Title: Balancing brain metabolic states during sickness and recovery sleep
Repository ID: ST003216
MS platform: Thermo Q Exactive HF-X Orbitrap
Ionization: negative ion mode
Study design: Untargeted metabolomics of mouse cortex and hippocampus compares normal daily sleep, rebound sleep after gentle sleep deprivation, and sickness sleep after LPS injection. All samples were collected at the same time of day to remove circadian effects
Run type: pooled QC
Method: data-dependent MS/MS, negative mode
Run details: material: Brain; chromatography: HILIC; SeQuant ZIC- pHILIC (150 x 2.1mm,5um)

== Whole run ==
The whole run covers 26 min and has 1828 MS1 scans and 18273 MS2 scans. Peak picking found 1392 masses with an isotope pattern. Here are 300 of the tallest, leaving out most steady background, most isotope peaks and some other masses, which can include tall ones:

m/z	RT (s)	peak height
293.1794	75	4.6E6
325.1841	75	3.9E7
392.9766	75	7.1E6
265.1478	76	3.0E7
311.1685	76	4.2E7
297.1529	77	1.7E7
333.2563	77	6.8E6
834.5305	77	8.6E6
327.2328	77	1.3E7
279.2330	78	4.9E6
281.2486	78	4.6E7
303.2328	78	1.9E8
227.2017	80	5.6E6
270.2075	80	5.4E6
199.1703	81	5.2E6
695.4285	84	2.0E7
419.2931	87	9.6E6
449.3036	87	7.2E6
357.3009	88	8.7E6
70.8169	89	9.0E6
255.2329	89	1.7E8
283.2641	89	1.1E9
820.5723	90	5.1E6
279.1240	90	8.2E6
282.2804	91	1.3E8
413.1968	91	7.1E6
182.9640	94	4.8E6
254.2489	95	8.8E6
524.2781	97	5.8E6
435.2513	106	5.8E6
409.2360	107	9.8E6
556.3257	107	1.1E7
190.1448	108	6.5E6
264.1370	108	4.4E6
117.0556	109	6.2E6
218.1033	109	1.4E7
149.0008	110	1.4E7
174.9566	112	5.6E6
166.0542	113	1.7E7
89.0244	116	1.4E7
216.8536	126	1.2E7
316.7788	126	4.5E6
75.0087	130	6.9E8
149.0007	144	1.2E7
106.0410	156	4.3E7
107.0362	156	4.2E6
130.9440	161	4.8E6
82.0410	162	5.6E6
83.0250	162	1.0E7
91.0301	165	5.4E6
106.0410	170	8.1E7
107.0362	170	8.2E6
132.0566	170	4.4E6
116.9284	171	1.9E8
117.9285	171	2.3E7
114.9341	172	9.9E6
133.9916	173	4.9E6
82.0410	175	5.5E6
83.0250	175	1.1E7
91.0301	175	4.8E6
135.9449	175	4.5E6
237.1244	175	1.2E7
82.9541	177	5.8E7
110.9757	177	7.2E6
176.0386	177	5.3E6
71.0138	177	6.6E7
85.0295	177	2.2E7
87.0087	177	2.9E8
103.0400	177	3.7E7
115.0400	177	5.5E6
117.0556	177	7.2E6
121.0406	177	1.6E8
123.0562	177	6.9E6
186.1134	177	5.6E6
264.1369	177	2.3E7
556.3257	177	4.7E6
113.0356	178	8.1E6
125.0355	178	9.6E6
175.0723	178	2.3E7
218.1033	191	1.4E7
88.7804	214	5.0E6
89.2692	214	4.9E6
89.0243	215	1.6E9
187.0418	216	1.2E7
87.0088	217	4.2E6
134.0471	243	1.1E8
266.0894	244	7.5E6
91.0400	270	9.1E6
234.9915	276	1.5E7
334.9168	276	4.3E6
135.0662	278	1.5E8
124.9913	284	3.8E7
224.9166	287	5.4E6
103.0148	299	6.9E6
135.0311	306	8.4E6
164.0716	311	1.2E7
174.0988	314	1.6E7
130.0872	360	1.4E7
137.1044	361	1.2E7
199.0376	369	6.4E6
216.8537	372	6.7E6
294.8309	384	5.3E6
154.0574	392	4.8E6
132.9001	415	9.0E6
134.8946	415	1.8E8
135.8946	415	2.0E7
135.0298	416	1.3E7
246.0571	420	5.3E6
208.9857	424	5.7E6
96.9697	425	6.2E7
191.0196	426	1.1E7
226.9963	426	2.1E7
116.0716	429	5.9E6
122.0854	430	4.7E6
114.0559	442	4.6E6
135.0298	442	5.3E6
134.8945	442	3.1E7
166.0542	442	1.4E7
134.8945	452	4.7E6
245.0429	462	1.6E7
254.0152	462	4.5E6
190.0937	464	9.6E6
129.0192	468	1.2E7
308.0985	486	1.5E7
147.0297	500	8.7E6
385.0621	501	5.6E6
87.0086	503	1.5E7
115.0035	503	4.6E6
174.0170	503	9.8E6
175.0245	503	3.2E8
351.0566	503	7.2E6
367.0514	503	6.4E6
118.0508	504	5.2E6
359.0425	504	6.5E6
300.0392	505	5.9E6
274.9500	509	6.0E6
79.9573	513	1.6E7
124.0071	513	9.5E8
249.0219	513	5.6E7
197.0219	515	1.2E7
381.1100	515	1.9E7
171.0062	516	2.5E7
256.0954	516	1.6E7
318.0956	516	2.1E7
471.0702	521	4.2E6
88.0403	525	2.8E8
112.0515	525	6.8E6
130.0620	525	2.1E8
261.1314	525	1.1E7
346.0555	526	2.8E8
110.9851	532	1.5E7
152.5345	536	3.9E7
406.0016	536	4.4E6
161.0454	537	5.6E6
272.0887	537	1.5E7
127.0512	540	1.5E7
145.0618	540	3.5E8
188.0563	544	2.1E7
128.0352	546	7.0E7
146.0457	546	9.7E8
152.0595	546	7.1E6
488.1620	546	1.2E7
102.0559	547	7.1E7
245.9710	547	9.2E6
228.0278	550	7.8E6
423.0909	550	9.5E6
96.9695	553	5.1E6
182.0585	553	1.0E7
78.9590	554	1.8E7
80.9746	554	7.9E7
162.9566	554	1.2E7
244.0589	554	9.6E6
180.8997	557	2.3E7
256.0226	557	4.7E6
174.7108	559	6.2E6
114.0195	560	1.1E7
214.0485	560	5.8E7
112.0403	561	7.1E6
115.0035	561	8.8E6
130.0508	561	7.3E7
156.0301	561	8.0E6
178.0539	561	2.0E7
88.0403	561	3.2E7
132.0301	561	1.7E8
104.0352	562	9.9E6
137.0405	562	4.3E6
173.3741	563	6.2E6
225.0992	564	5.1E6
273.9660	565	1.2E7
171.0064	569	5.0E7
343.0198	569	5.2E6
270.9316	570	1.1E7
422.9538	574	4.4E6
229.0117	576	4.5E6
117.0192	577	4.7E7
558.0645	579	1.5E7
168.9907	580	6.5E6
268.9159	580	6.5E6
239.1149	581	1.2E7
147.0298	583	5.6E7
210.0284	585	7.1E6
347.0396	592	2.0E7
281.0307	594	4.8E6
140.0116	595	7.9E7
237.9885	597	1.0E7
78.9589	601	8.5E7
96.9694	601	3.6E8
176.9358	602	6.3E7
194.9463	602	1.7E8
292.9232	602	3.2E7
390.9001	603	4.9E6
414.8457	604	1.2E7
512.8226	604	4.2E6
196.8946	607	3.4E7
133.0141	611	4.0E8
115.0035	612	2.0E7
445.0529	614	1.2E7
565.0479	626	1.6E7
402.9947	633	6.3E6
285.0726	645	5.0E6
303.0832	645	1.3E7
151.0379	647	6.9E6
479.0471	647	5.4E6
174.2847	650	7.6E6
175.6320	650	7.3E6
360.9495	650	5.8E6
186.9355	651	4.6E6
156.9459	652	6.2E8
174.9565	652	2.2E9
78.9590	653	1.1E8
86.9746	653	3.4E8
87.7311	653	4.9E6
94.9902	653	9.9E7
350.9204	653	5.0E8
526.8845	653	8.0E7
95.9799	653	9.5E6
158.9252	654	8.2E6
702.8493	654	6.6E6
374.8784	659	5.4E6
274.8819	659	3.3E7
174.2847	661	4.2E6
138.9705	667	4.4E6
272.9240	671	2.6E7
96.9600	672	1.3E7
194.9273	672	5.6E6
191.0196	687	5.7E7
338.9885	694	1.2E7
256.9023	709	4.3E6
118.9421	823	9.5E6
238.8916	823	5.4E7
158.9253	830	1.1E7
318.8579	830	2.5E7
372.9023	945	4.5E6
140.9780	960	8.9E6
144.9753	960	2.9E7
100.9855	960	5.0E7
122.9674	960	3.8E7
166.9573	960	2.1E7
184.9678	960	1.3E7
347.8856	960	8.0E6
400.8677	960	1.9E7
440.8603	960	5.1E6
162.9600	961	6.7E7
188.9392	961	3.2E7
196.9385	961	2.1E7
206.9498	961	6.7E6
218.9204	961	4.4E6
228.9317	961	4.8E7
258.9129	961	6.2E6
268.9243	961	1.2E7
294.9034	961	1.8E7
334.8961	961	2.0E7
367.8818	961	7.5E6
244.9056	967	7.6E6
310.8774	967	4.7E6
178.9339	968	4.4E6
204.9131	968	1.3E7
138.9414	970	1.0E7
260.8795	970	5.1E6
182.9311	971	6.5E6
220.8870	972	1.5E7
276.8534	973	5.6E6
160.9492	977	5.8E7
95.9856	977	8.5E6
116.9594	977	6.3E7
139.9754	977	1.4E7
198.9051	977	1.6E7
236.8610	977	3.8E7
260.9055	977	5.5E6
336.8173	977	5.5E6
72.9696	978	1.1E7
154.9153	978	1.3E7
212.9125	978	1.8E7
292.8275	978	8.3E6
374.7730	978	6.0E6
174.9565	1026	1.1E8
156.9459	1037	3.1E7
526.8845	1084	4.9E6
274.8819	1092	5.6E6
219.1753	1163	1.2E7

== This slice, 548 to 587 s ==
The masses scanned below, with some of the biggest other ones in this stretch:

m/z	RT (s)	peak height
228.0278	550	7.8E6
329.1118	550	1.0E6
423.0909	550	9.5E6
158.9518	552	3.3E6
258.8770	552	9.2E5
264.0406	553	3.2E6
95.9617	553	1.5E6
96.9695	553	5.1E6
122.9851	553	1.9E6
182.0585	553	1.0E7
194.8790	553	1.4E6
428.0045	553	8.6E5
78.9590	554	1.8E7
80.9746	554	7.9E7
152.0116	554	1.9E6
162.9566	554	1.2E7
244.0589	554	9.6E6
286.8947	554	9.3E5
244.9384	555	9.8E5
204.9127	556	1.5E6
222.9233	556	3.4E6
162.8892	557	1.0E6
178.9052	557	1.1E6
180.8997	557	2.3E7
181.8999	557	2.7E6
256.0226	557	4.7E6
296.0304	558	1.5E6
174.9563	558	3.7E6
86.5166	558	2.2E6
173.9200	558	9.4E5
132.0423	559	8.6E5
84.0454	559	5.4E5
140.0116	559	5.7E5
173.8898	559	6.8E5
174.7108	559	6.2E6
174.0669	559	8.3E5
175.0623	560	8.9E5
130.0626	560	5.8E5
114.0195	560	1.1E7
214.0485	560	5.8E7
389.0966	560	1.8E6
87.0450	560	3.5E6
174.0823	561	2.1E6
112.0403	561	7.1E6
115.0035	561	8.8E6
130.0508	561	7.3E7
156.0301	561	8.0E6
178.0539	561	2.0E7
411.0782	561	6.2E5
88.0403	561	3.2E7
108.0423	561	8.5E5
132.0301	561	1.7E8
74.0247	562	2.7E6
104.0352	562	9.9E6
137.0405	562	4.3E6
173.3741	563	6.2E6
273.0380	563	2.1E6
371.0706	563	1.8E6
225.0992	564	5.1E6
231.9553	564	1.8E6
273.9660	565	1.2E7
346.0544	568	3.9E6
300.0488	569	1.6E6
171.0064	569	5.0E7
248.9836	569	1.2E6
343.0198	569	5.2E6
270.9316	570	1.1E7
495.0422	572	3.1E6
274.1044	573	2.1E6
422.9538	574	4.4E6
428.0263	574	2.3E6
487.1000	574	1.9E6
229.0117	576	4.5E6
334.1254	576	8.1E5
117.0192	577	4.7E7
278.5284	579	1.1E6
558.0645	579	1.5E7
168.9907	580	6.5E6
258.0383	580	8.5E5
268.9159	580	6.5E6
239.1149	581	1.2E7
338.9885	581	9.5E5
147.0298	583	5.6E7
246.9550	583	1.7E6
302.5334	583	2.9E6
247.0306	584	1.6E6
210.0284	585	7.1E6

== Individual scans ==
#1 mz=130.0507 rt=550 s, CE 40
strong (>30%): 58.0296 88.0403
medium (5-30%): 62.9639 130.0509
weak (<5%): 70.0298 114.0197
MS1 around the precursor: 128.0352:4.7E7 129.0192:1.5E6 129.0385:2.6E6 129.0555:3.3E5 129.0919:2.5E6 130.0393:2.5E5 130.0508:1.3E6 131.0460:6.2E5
Ion formula C5H8NO3-; adduct and structure open. Confidence 1.00. Class: Carboxylic acids and derivatives. May be an in-source fragment.
Peak formulas, by exact mass: 58.0296: C2H4NO- (loss of C3H4O2) | 88.0403: C3H6NO2- (loss of C2H2O) | 130.0509: C5H8NO3- precursor

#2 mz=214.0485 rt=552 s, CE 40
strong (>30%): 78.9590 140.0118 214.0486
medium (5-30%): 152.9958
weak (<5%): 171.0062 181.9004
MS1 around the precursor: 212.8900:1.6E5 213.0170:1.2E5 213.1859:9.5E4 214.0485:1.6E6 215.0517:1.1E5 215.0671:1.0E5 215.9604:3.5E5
Ion formula C5H13NO6P-; adduct and structure open. Confidence 1.00. Class: Glycerophospholipids.
Peak formulas, by exact mass: 78.9590: O3P- | 140.0118: C2H7NO4P- (loss of C3H6O2) | 152.9958: C3H6O5P- (loss of C2H7NO) | 214.0486: C5H13NO6P- precursor

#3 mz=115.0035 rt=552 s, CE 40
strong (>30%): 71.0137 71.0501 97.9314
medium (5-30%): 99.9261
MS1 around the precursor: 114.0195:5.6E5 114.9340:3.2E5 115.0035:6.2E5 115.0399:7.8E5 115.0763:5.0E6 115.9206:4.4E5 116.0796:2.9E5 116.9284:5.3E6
Likely formula C4H4O4 ([M-H]-, ion C4H3O4-). The spectrum may be mixed.

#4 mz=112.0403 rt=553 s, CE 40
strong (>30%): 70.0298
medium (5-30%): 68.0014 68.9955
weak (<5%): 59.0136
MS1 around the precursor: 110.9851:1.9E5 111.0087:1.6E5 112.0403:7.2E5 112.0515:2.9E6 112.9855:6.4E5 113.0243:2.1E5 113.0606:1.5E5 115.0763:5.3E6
Likely formula C5H7NO2 ([M-H]-, ion C5H6NO2-). Confidence 0.92.
Peak formulas, by exact mass: 59.0136: C2H3O2- (loss of C3H3N) | 70.0298: C3H4NO- (loss of C2H2O)
Candidates for C5H7NO2 [M-H]-, with the chance of each: N-(1-hydroxyethenyl)prop-2-enamide, C=CC(=O)NC(=C)O: 27% | Glutarimide, O=C1CCCC(=O)N1: 14% | other: 59%

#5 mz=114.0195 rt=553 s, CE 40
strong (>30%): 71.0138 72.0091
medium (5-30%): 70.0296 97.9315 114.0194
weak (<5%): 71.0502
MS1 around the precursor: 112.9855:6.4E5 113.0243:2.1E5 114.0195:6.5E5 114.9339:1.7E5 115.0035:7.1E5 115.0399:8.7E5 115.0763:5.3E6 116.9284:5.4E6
Likely formula C4H5NO3 ([M-H]-, ion C4H4NO3-). Confidence 0.98.
Peak formulas, by exact mass: 70.0296: C3H4NO- (loss of CO2) | 71.0138: C3H3O2- (loss of HNCO) | 72.0091: C2H2NO2- (loss of C2H2O) | 114.0194: C4H4NO3- precursor
Candidates for C4H5NO3 [M-H]-, with the chance of each: 4-oxoazetidine-2-carboxylic acid, O=C1CC(C(=O)O)N1: 27% | 1H-pyrrole-2,3,5-triol, Oc1cc(O)c(O)[nH]1: 7% | other: 66%

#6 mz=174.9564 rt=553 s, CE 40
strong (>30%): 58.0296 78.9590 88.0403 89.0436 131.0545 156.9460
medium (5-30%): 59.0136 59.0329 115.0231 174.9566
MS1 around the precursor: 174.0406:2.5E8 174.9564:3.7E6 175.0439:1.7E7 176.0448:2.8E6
Ion formula CH5O6P2-; adduct and structure open. A better scan would help confirm this. Some main peaks are unassigned, so the spectrum may be mixed. The spectrum may be mixed.

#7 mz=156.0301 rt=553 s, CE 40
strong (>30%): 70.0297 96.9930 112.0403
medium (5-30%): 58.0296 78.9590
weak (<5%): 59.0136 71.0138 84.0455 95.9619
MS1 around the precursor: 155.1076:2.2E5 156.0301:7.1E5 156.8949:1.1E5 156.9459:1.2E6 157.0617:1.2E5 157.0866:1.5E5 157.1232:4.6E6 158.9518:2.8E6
Likely formula C6H7NO4 ([M-H]-, ion C6H6NO4-). Confidence 0.96.
Peak formulas, by exact mass: 58.0296: C2H4NO- (loss of C4H2O3) | 59.0136: C2H3O2- (loss of C4H3NO2) | 70.0297: C3H4NO- (loss of C3H2O3) | 84.0455: C4H6NO- (loss of C2O3) | 96.9930: C4HO3- (loss of C2H5NO) | 112.0403: C5H6NO2- (loss of CO2)
Candidates for C6H7NO4 [M-H]-, with the chance of each: N-(2,5-dioxooxolan-3-yl)acetamide, CC(=O)NC1CC(=O)OC1=O: 18% | CC(=O)NC(=O)C=CC(=O)O (in silico): 4% | CC(=O)N1C(=O)CC1C(=O)O (in silico): 3% | other: 75%

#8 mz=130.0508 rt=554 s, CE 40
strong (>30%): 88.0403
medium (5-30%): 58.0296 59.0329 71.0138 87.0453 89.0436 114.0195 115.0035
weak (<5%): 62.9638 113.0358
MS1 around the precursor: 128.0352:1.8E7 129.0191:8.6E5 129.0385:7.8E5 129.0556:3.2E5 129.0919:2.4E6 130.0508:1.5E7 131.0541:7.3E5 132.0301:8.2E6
Ion formula C5H8NO3-; adduct and structure open. Confidence 0.98. Class: Carboxylic acids and derivatives. A better scan would help confirm this.
Peak formulas, by exact mass: 58.0296: C2H4NO- (loss of C3H4O2) | 71.0138: C3H3O2- (loss of C2H5NO) | 87.0453: C4H7O2- (loss of HNCO) | 88.0403: C3H6NO2- (loss of C2H2O) | 114.0195: C4H4NO3- (loss of CH4)

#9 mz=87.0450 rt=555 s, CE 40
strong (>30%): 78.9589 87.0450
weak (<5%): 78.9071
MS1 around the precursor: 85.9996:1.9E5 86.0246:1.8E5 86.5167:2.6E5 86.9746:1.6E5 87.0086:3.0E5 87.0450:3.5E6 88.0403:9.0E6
Ion formula probably C4H7O2-. A better scan would help confirm this.

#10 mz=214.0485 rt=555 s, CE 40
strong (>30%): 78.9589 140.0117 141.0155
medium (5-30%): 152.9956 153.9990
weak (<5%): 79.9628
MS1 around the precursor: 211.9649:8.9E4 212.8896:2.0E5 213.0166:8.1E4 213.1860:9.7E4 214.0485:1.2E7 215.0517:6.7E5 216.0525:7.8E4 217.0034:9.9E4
Ion formula C5H13NO6P-; adduct and structure open. Confidence 1.00. Class: Glycerophospholipids.
Peak formulas, by exact mass: 78.9589: O3P- | 140.0117: C2H7NO4P- (loss of C3H6O2) | 152.9956: C3H6O5P- (loss of C2H7NO)

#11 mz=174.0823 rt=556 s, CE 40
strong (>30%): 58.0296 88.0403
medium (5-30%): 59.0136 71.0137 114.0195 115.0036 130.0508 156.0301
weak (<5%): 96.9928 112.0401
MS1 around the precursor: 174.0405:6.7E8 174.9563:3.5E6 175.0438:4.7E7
No annotation. The spectrum may be mixed.

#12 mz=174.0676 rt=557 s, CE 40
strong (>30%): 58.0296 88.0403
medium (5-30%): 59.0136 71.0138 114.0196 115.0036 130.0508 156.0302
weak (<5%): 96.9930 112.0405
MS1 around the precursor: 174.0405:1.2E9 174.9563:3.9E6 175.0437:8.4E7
No annotation. The spectrum may be mixed.

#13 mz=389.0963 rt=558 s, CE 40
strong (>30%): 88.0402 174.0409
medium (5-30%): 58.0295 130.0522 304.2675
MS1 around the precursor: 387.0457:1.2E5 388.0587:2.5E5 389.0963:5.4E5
Unknown.

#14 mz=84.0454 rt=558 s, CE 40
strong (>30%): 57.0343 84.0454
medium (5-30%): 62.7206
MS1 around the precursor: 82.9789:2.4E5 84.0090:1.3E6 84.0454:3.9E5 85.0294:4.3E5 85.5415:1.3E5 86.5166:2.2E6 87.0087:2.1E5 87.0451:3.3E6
Ion formula C4H6NO-; adduct and structure open. Another ion of the same compound would help confirm this. Confidence 0.97. The spectrum may be mixed.
Peak formulas, by exact mass: 57.0343: C3H5O- (loss of HCN) | 84.0454: C4H6NO- precursor

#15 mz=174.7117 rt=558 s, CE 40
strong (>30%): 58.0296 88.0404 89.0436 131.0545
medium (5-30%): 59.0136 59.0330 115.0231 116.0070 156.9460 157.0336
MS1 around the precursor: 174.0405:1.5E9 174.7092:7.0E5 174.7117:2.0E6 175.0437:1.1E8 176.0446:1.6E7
Reads as multiply charged ion. Another ion of the same compound would help confirm this. Confidence 0.90. The spectrum may be mixed.

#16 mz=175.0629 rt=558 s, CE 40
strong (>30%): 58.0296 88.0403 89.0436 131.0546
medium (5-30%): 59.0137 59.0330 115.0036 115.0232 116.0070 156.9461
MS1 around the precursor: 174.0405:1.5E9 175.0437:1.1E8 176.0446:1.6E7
Unknown. The spectrum may be mixed.

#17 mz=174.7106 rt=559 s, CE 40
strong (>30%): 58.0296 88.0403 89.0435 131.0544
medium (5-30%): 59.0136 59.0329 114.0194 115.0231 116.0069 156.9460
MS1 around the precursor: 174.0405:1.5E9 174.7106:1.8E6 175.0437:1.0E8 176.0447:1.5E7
Reads as multiply charged ion. Another ion of the same compound would help confirm this. Confidence 0.90. The spectrum may be mixed.

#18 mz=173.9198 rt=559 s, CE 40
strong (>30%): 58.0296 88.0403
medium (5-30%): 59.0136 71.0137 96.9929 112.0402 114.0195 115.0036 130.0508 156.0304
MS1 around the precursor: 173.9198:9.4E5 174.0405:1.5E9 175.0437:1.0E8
Unassigned. The spectrum may be mixed.

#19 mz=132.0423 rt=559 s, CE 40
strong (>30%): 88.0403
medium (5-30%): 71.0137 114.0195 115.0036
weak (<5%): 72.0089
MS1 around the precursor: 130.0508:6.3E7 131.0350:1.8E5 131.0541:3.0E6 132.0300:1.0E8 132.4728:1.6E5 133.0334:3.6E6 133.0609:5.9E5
Not annotated. The spectrum may be mixed.

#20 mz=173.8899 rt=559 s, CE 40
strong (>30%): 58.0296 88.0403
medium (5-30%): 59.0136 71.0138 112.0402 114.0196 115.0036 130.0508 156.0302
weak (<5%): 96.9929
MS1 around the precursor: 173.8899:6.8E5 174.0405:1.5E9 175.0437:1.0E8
Unknown. The spectrum may be mixed.

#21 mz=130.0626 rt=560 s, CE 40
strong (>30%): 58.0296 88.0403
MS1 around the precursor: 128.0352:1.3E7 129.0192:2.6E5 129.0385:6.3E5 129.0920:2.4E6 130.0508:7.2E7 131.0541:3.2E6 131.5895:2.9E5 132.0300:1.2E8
Ion formula probably C4H8N3O2-. Another ion of the same compound would help confirm this. Confidence 0.87. The spectrum may be mixed.
Peak formulas, by exact mass: 58.0296: C2H4NO- (loss of C2H4N2O) | 88.0403: C3H6NO2- (loss of CH2N2)

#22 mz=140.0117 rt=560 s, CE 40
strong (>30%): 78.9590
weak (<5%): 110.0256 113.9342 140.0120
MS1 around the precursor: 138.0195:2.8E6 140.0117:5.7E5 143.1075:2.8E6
Elutes with scan 2, which has this ion among its fragments, so it may be a piece formed before the scan. From this scan alone: Likely formula C2H8NO4P ([M-H]-, ion C2H7NO4P-). Confidence 0.96.
Peak formulas, by exact mass: 78.9590: O3P- (loss of C2H7NO) | 140.0120: C2H7NO4P- precursor

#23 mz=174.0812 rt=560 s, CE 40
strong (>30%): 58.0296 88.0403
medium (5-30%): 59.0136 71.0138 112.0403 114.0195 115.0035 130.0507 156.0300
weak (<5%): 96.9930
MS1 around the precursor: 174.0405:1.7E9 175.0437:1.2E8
Unknown. The spectrum may be mixed.

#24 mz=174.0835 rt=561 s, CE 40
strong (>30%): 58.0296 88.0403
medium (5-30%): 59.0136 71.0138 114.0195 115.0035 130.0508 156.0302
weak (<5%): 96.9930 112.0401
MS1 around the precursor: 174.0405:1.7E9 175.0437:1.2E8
Unassigned. The spectrum may be mixed.

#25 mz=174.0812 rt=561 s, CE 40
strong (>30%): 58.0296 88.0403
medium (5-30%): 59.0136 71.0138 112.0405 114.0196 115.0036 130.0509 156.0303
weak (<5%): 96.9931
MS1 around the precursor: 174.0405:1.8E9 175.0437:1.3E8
No annotation. The spectrum may be mixed.

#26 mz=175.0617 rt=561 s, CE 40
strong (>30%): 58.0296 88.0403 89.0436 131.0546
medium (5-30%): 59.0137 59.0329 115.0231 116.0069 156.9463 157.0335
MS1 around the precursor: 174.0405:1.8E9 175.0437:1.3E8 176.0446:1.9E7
Unassigned. The spectrum may be mixed.

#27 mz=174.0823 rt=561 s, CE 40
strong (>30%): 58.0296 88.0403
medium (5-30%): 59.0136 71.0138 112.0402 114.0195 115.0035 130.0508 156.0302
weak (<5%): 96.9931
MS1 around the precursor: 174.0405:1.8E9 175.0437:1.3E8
No confident match or formula. The spectrum may be mixed.

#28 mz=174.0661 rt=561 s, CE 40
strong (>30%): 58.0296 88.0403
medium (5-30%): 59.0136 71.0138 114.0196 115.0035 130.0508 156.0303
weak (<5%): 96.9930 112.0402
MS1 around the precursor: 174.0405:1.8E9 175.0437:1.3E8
Unknown. The spectrum may be mixed.

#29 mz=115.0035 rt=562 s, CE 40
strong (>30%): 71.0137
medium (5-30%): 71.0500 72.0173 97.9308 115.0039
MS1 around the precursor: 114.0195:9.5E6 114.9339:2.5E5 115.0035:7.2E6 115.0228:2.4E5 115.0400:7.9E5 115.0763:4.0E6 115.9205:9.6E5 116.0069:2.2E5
Likely formula C4H4O4 ([M-H]-, ion C4H3O4-). A better scan would help confirm this. Confidence 0.90.
Peak formulas, by exact mass: 71.0137: C3H3O2- (loss of CO2) | 115.0039: C4H3O4- precursor
Candidates for C4H4O4 [M-H]-, with the chance of each: Fumaric acid, O=C(O)C=CC(=O)O: 29% | 3-hydroxy-4-oxobut-2-enoic acid, O=CC(O)=CC(=O)O: 6% | 2-oxooxetane-3-carboxylic acid, O=C(O)C1COC1=O: 3% | other: 62%

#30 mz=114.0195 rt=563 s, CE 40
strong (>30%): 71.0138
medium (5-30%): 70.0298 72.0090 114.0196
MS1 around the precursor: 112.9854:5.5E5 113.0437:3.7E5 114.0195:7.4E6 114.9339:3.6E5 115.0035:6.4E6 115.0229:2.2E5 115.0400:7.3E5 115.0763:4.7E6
Ion formula C4H4NO3-; adduct and structure open. Confidence 1.00.
Peak formulas, by exact mass: 70.0298: C3H4NO- (loss of CO2) | 71.0138: C3H3O2- (loss of HNCO) | 72.0090: C2H2NO2- (loss of C2H2O) | 114.0196: C4H4NO3- precursor

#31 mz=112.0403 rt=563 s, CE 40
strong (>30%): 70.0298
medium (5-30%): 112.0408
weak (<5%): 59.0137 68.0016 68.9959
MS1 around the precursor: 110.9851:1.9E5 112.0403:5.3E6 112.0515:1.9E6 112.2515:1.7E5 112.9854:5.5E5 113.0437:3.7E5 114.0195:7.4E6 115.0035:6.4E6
Comes out with scan 7, whose fragments include this mass, so it may be a piece formed before the scan. From this scan alone: Ion formula C5H6NO2-; adduct and structure open. Confidence 1.00.
Peak formulas, by exact mass: 70.0298: C3H4NO- (loss of C2H2O) | 112.0408: C5H6NO2- precursor

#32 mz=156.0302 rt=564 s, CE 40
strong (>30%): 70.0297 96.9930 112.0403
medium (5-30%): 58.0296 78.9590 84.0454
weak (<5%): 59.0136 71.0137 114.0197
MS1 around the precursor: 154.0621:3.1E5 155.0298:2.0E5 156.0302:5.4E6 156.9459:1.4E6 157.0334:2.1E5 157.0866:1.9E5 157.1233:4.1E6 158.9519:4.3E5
Ion formula C6H6NO4-; adduct and structure open. Confidence 1.00.
Peak formulas, by exact mass: 58.0296: C2H4NO- (loss of C4H2O3) | 59.0136: C2H3O2- (loss of C4H3NO2) | 70.0297: C3H4NO- (loss of C3H2O3) | 84.0454: C4H6NO- (loss of C2O3) | 96.9930: C4HO3- (loss of C2H5NO) | 112.0403: C5H6NO2- (loss of CO2)

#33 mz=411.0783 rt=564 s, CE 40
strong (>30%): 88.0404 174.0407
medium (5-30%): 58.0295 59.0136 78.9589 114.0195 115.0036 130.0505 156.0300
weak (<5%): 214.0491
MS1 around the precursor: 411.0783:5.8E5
Candidate ion formulas, none certain: C18H20ClN2O5S- 0.16.

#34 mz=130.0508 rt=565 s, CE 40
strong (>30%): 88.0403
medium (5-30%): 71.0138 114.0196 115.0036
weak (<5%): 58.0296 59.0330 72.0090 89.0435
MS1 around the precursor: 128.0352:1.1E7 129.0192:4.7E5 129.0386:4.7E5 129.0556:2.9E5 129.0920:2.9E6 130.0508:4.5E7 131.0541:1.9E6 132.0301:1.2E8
Ion formula C5H8NO3-; adduct and structure open. Confidence 0.98. Class: Carboxylic acids and derivatives. A better scan would help confirm this.
Peak formulas, by exact mass: 71.0138: C3H3O2- (loss of C2H5NO) | 88.0403: C3H6NO2- (loss of C2H2O) | 114.0196: C4H4NO3- (loss of CH4)

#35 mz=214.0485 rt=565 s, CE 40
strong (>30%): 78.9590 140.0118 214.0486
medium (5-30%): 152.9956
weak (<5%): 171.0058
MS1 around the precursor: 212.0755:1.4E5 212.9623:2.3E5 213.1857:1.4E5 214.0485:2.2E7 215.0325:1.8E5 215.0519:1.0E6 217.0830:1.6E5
Ion formula C5H13NO6P-; adduct and structure open. Confidence 1.00. Class: Glycerophospholipids.
Peak formulas, by exact mass: 78.9590: O3P- | 140.0118: C2H7NO4P- (loss of C3H6O2) | 152.9956: C3H6O5P- (loss of C2H7NO) | 214.0486: C5H13NO6P- precursor

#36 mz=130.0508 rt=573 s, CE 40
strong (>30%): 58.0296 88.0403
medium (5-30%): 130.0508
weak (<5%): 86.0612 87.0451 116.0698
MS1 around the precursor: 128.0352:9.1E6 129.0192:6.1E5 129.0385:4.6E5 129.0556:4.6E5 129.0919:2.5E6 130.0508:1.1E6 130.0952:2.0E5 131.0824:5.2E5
Ion formula C5H8NO3-; adduct and structure open. Confidence 1.00. Class: Carboxylic acids and derivatives. May be an in-source fragment.
Peak formulas, by exact mass: 58.0296: C2H4NO- (loss of C3H4O2) | 88.0403: C3H6NO2- (loss of C2H2O) | 130.0508: C5H8NO3- precursor

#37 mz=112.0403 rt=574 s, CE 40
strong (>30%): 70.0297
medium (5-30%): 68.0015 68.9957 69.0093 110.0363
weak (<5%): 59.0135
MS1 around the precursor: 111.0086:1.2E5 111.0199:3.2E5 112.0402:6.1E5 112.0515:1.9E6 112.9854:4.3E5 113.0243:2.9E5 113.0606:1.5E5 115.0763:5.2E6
This mass peaks at the same time as that of scan 7, whose fragments include this mass, so it may be a piece broken off in the ion source. Going by this scan only: Likely formula C5H7NO2 ([M-H]-, ion C5H6NO2-). Confidence 0.91.
Peak formulas, by exact mass: 59.0135: C2H3O2- (loss of C3H3N) | 70.0297: C3H4NO- (loss of C2H2O)
Candidates for C5H7NO2 [M-H]-, with the chance of each: N-(1-hydroxyethenyl)prop-2-enamide, C=CC(=O)NC(=C)O: 27% | Glutarimide, O=C1CCCC(=O)N1: 14% | other: 59%

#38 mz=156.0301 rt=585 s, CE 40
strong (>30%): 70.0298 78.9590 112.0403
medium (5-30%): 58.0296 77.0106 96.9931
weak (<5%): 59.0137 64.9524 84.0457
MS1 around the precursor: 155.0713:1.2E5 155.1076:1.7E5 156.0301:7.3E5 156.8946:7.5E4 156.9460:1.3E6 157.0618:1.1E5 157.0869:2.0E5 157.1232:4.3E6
Likely formula C6H7NO4 ([M-H]-, ion C6H6NO4-). Confidence 0.80.
Peak formulas, by exact mass: 58.0296: C2H4NO- (loss of C4H2O3) | 70.0298: C3H4NO- (loss of C3H2O3) | 96.9931: C4HO3- (loss of C2H5NO) | 112.0403: C5H6NO2- (loss of CO2)
Candidates for C6H7NO4 [M-H]-, with the chance of each: N-(2,5-dioxooxolan-3-yl)acetamide, CC(=O)NC1CC(=O)OC1=O: 19% | CC(=O)N1C(=O)CC1C(=O)O (in silico): 4% | CC(=O)NC(=O)C=CC(=O)O (in silico): 3% | other: 74%

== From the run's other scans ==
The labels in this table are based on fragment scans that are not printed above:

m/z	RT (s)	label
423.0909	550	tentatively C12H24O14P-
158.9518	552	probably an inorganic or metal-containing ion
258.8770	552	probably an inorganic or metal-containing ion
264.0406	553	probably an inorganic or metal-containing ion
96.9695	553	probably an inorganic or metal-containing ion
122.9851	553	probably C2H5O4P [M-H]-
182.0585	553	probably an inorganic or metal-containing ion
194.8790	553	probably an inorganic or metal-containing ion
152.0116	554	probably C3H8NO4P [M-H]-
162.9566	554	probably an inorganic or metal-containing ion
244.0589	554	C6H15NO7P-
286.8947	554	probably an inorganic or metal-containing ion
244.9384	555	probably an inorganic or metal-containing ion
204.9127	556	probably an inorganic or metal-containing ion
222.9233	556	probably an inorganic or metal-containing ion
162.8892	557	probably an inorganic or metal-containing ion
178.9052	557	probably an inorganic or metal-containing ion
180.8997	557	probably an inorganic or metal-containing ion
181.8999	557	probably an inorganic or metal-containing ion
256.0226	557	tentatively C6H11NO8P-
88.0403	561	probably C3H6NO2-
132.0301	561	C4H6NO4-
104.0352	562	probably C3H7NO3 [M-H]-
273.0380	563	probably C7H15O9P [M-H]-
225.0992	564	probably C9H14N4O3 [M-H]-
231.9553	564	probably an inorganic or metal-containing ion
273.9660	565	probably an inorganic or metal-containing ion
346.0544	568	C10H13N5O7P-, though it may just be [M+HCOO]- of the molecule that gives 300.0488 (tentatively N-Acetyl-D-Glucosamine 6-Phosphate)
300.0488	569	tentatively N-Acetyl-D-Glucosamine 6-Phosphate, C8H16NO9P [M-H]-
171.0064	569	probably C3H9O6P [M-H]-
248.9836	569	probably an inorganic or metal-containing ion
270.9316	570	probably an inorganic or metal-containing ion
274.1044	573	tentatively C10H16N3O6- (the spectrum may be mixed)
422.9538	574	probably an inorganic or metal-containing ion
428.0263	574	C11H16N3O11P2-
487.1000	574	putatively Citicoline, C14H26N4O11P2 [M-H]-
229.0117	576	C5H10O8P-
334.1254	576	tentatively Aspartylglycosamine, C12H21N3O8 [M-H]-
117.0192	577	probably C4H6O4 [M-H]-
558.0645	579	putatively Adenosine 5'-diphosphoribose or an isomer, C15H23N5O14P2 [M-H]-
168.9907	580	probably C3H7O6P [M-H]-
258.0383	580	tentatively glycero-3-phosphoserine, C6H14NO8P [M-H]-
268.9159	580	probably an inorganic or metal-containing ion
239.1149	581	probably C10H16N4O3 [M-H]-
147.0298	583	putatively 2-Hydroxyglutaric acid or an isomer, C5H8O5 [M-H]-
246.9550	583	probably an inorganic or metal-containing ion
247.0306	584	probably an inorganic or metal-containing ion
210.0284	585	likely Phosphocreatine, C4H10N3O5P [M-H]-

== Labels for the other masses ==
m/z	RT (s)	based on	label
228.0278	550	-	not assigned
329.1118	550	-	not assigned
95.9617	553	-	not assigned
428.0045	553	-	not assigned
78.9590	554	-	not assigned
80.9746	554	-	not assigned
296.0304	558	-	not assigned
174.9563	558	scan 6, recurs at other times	probably CH5O6P2- (the spectrum may be mixed) (perhaps background, or a peak's tail)
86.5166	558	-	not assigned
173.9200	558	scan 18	not assigned
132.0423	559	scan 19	not assigned
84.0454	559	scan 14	probably C4H6NO- (the spectrum may be mixed)
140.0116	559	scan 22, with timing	C2H7NO4P-, probably an in-source fragment of the molecule that gives 214.0485 (C5H13NO6P-)
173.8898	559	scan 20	not assigned
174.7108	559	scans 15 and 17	probably a multiply charged ion
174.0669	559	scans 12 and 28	not assigned
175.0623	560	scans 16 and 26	not assigned
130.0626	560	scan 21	tentatively C4H8N3O2- (the spectrum may be mixed)
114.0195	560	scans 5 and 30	probably C4H5NO3 [M-H]-
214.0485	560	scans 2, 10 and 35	C5H13NO6P-
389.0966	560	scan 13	not assigned
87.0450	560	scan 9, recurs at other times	tentatively C4H7O2- (perhaps background, or a peak's tail)
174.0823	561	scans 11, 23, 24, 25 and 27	not assigned
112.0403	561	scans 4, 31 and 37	probably C5H7NO2 [M-H]-
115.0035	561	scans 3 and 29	probably C4H4O4 [M-H]- (the spectrum may be mixed)
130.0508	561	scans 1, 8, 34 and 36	C5H8NO3-
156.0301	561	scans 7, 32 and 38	probably C6H7NO4 [M-H]-
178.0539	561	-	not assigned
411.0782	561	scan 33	not assigned
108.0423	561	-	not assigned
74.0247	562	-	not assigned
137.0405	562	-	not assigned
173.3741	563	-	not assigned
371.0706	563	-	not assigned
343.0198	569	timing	probably [2M-H]- of the molecule that gives 171.0064 (C3H9O6P)
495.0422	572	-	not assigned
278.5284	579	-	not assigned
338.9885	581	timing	probably [2M-H]- of the molecule that gives 168.9907 (C3H7O6P)
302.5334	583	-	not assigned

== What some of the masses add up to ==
- At 569 s, 2 masses probably come from one molecule, C3H9O6P: 171.0064 [M-H]- and 343.0198 [2M-H]-.
- At 580 s, 2 masses probably come from one molecule, C3H7O6P: 168.9907 [M-H]- and 338.9885 [2M-H]-.